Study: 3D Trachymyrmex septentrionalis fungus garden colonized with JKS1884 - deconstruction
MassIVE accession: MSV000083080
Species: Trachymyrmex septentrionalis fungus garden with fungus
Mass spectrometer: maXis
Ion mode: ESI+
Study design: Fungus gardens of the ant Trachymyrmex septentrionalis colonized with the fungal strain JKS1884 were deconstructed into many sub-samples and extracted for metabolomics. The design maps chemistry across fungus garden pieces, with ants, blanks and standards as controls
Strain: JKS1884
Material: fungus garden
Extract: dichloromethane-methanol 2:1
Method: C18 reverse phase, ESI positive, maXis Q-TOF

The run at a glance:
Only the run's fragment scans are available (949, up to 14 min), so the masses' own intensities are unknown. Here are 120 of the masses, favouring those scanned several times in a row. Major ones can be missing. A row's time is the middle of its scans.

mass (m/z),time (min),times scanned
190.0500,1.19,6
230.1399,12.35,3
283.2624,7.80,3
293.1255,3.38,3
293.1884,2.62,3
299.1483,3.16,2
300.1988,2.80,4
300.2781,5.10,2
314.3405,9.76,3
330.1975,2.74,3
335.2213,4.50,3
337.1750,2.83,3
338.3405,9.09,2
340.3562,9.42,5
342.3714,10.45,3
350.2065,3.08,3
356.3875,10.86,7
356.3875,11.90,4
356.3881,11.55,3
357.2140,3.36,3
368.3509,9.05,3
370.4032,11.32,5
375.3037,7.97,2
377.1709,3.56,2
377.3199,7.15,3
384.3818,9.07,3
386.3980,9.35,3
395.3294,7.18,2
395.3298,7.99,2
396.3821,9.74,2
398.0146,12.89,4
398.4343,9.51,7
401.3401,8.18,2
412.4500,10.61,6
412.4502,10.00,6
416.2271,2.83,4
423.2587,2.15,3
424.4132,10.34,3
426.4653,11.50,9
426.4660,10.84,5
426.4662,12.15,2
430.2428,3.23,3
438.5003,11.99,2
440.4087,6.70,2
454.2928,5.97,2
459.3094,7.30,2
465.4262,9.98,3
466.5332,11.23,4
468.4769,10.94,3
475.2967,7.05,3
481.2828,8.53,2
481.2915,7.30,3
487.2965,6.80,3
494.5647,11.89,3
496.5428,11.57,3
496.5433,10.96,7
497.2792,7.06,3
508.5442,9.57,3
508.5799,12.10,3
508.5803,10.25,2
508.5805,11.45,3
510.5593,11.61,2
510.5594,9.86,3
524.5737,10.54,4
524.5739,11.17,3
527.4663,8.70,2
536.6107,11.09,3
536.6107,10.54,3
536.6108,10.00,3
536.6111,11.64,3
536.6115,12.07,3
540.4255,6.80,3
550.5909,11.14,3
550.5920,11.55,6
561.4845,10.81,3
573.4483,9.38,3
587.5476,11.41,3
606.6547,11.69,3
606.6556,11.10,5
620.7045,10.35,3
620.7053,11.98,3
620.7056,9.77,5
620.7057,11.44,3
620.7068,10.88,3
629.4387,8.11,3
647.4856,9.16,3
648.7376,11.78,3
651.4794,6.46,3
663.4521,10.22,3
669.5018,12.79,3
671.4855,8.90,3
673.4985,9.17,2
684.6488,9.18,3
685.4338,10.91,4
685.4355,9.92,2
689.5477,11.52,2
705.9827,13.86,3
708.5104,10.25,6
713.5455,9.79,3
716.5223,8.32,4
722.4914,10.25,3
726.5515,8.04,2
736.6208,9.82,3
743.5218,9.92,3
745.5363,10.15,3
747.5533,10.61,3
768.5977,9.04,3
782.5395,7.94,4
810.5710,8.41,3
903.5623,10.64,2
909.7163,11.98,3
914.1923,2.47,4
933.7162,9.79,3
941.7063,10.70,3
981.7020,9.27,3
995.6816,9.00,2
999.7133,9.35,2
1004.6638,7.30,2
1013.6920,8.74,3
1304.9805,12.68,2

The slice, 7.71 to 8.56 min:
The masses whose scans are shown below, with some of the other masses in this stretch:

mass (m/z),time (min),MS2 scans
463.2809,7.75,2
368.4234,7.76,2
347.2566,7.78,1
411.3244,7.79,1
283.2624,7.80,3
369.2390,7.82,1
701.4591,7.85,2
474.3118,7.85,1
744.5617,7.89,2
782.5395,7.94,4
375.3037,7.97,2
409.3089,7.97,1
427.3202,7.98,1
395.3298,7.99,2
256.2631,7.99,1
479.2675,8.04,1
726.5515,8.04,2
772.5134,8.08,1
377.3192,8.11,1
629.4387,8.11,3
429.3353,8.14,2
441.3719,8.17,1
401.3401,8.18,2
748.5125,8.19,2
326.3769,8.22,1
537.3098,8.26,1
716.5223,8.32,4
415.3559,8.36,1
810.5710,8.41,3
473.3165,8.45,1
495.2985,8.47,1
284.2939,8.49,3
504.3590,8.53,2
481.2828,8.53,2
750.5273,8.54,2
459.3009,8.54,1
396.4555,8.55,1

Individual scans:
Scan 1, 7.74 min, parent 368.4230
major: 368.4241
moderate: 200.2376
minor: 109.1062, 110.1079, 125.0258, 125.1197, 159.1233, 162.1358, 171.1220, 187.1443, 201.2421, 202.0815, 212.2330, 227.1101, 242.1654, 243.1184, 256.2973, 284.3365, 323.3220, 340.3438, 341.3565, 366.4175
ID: The ion is C25H54N+. A better scan would help confirm this. Estimated probability 0.94.
Peak formulas, by exact mass:
  200.2376 C13H30N+
  368.4241 precursor

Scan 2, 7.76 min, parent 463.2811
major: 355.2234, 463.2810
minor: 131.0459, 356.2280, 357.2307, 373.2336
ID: Likely formula C28H40O4 ([M+Na]+, ion C28H40NaO4+).

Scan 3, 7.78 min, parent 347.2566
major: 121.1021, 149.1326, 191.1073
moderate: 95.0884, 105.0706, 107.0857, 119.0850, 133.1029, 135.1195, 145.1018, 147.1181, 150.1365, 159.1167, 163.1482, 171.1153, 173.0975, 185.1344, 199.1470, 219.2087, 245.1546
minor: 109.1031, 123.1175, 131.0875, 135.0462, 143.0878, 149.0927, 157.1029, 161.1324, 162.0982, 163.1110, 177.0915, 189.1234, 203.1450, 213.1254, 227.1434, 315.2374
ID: Likely formula C22H34O3 ([M+H]+, ion C22H35O3+). Estimated probability 0.75.
Structure candidates for C22H34O3 [M+H]+, most likely first:
  35% Volemolide, COC12CCC3(C)C(CCC3C(C)C=CC(C)C(C)C)C1=CC(=O)O2
  5% COC(=O)C1=CC(=O)CCC2(C)C1CCC2C(C)C=CC(C)C(C)C
  3% Demethylincisterol A4, CCC(C=CC(C)C1CCC2C3=CC(=O)OC3(O)CCC21C)C(C)C
  57% other
Peak formulas, by exact mass:
  105.0706 C8H9+
  107.0857 C8H11+
  119.0850 C9H11+
  121.1021 C9H13+
  123.1175 C9H15+
  145.1018 C11H13+
  147.1181 C11H15+
  149.1326 C11H17+
  159.1167 C12H15+
  161.1324 C12H17+
  163.1482 C12H19+
  177.0915 C11H13O2+
  191.1073 C12H15O2+
  245.1546 C16H21O2+

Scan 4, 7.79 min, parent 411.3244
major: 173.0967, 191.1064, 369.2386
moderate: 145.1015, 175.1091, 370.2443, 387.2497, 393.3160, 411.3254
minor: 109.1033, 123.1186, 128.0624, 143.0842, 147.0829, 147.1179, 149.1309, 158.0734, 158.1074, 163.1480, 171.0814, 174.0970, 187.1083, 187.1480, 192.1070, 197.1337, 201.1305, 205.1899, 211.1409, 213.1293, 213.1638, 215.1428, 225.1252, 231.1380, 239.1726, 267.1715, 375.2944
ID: The ion is C28H43O2+. A better scan would help confirm this. Estimated probability 0.97.
Peak formulas, by exact mass:
  145.1015 C11H13+
  147.1179 C11H15+
  163.1480 C12H19+
  171.0814 C12H11O+
  173.0967 C12H13O+
  187.1480 C14H19+
  191.1064 C12H15O2+
  213.1638 C16H21+
  215.1428 C15H19O+
  231.1380 C15H19O2+
  393.3160 C28H41O+ loss of H2O
  411.3254 precursor

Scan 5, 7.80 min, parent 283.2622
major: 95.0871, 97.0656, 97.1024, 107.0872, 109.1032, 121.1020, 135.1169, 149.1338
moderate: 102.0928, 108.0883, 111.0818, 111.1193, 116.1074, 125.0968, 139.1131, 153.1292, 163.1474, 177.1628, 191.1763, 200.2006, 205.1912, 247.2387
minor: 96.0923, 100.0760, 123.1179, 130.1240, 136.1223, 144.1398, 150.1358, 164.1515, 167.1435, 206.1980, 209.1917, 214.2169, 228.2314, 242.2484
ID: Likely the lipid FA 18:1 (C18H34O2, [M+H]+).

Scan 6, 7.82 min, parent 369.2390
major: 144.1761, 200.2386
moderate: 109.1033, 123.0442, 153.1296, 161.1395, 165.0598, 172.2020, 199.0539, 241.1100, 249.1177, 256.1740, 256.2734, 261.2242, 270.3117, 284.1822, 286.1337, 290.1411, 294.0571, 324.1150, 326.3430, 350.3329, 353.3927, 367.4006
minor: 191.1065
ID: Appears at about the same time as scan 3, and the two masses fit one molecule, C22H34O3, as [M+H]+ there and [M+Na]+ here. The ion is then C22H34NaO3+.

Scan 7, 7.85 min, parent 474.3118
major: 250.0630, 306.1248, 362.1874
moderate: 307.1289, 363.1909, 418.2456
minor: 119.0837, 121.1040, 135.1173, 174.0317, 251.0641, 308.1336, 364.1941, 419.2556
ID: Ion formula probably C28H45NO3P+. Estimated probability 0.72. Class: Benzene and substituted derivatives.
Structure candidates for C28H44NO3P [M+H]+, most likely first:
  18% CC(C)(C)c1ccc(OP(N)(=O)Oc2ccc(C(C)(C)C)cc2C(C)(C)C)c(C(C)(C)C)c1 (in silico)
  82% other
Peak formulas, by exact mass:
  250.0630 C12H13NO3P+
  306.1248 C16H21NO3P+
  362.1874 C20H29NO3P+

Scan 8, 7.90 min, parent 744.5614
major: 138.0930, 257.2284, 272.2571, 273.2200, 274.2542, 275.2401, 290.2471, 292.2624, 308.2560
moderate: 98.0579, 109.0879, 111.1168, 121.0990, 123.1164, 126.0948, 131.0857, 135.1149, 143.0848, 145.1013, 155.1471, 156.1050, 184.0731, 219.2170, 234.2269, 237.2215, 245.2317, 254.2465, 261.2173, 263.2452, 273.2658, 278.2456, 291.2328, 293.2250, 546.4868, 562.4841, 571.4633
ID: Ion formula probably C41H78NO10+. A better scan would help confirm this.

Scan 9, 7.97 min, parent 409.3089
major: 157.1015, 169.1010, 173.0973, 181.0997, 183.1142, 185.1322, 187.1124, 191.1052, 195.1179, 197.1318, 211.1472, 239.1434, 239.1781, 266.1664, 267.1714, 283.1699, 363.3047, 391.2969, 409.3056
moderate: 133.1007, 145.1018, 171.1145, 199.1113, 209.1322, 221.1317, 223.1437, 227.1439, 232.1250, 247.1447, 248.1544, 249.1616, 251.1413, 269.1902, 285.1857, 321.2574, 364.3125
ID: Neutral losses: CH2O2 to 363.3047. Low-mass fragments fit 169.1010 C13H13+, 157.1015 C12H13+, 145.1018 C11H13+, 133.1007 C10H13+.

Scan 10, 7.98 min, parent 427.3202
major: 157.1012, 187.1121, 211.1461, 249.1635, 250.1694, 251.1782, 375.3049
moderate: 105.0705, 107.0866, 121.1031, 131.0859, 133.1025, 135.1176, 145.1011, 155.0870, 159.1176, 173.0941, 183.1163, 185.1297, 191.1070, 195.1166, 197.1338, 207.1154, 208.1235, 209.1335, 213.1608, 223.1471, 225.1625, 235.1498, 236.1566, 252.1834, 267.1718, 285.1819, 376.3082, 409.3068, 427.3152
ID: The ion is C28H43O3+. A better scan would help confirm this.

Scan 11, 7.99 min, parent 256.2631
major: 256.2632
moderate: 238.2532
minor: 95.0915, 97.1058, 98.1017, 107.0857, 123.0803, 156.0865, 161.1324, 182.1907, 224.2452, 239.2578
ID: The ion is C16H34NO+.

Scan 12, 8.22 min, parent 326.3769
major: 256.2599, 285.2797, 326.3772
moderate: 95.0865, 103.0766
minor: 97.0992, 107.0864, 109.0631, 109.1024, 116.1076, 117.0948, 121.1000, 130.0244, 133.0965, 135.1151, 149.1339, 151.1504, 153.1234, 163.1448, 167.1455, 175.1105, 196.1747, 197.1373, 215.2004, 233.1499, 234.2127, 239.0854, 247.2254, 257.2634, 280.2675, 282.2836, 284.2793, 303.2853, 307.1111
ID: Ion formula probably C22H48N+. A better scan would help confirm this.

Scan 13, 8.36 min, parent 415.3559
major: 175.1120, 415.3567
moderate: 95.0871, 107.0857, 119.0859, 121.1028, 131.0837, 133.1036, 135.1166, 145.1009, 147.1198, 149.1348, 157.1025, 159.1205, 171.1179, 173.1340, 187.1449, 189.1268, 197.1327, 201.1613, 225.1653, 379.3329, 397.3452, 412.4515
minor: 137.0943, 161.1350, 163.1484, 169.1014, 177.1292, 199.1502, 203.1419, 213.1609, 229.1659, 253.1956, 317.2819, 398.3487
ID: The ion is C28H47O2+.

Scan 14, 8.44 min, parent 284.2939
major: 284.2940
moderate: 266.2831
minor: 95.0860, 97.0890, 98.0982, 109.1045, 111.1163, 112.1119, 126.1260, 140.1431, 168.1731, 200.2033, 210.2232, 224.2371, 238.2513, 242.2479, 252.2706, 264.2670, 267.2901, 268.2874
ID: Ion formula probably C18H38NO+. A better scan would help confirm this.

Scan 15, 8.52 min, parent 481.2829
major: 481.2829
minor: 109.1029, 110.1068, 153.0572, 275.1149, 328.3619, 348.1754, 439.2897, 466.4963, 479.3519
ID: The ion is C28H43NaO3P+. This ion alone may not settle the call.

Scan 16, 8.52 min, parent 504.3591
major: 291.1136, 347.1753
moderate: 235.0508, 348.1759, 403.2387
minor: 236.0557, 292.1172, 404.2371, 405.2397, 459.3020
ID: Ion formula probably C30H51NO3P+. A better scan would help confirm this.

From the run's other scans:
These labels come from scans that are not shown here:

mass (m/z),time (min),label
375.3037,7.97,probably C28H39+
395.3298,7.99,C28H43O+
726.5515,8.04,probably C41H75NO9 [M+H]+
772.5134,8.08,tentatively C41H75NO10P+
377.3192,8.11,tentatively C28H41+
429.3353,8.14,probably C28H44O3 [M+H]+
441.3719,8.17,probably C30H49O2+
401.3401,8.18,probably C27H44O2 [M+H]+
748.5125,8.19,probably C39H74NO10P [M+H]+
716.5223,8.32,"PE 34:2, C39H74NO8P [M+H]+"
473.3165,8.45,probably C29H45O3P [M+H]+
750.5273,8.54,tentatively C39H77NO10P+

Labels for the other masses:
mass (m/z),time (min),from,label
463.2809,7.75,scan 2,probably C28H40O4 [M+Na]+
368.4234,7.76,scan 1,probably C25H54N+
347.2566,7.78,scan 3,probably C22H34O3 [M+H]+
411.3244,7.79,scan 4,probably C28H43O2+
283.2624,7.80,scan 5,"likely FA 18:1, C18H34O2 [M+H]+"
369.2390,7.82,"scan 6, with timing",probably [M+Na]+ of the molecule that gives 347.2566 (C22H34O3)
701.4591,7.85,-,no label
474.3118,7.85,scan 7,tentatively C28H45NO3P+
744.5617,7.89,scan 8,tentatively C41H78NO10+
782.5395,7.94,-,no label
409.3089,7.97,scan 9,no label
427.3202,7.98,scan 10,probably C28H43O3+
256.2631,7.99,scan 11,probably C16H34NO+
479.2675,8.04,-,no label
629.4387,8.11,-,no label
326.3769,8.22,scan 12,tentatively C22H48N+
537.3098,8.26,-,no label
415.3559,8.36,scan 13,probably C28H47O2+
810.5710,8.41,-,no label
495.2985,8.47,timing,probably [M+Na]+ of the molecule that gives 473.3165 (C29H45O3P)
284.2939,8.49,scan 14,tentatively C18H38NO+
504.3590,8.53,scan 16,tentatively C30H51NO3P+
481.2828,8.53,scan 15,probably C28H43NaO3P+
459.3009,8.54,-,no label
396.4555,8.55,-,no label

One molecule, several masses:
- At 7.78 min, 2 masses probably come from one molecule, C22H34O3: 347.2566 [M+H]+ and 369.2390 [M+Na]+.
- At 8.45 min, 2 masses probably come from one molecule, C29H45O3P: 473.3165 [M+H]+ and 495.2985 [M+Na]+.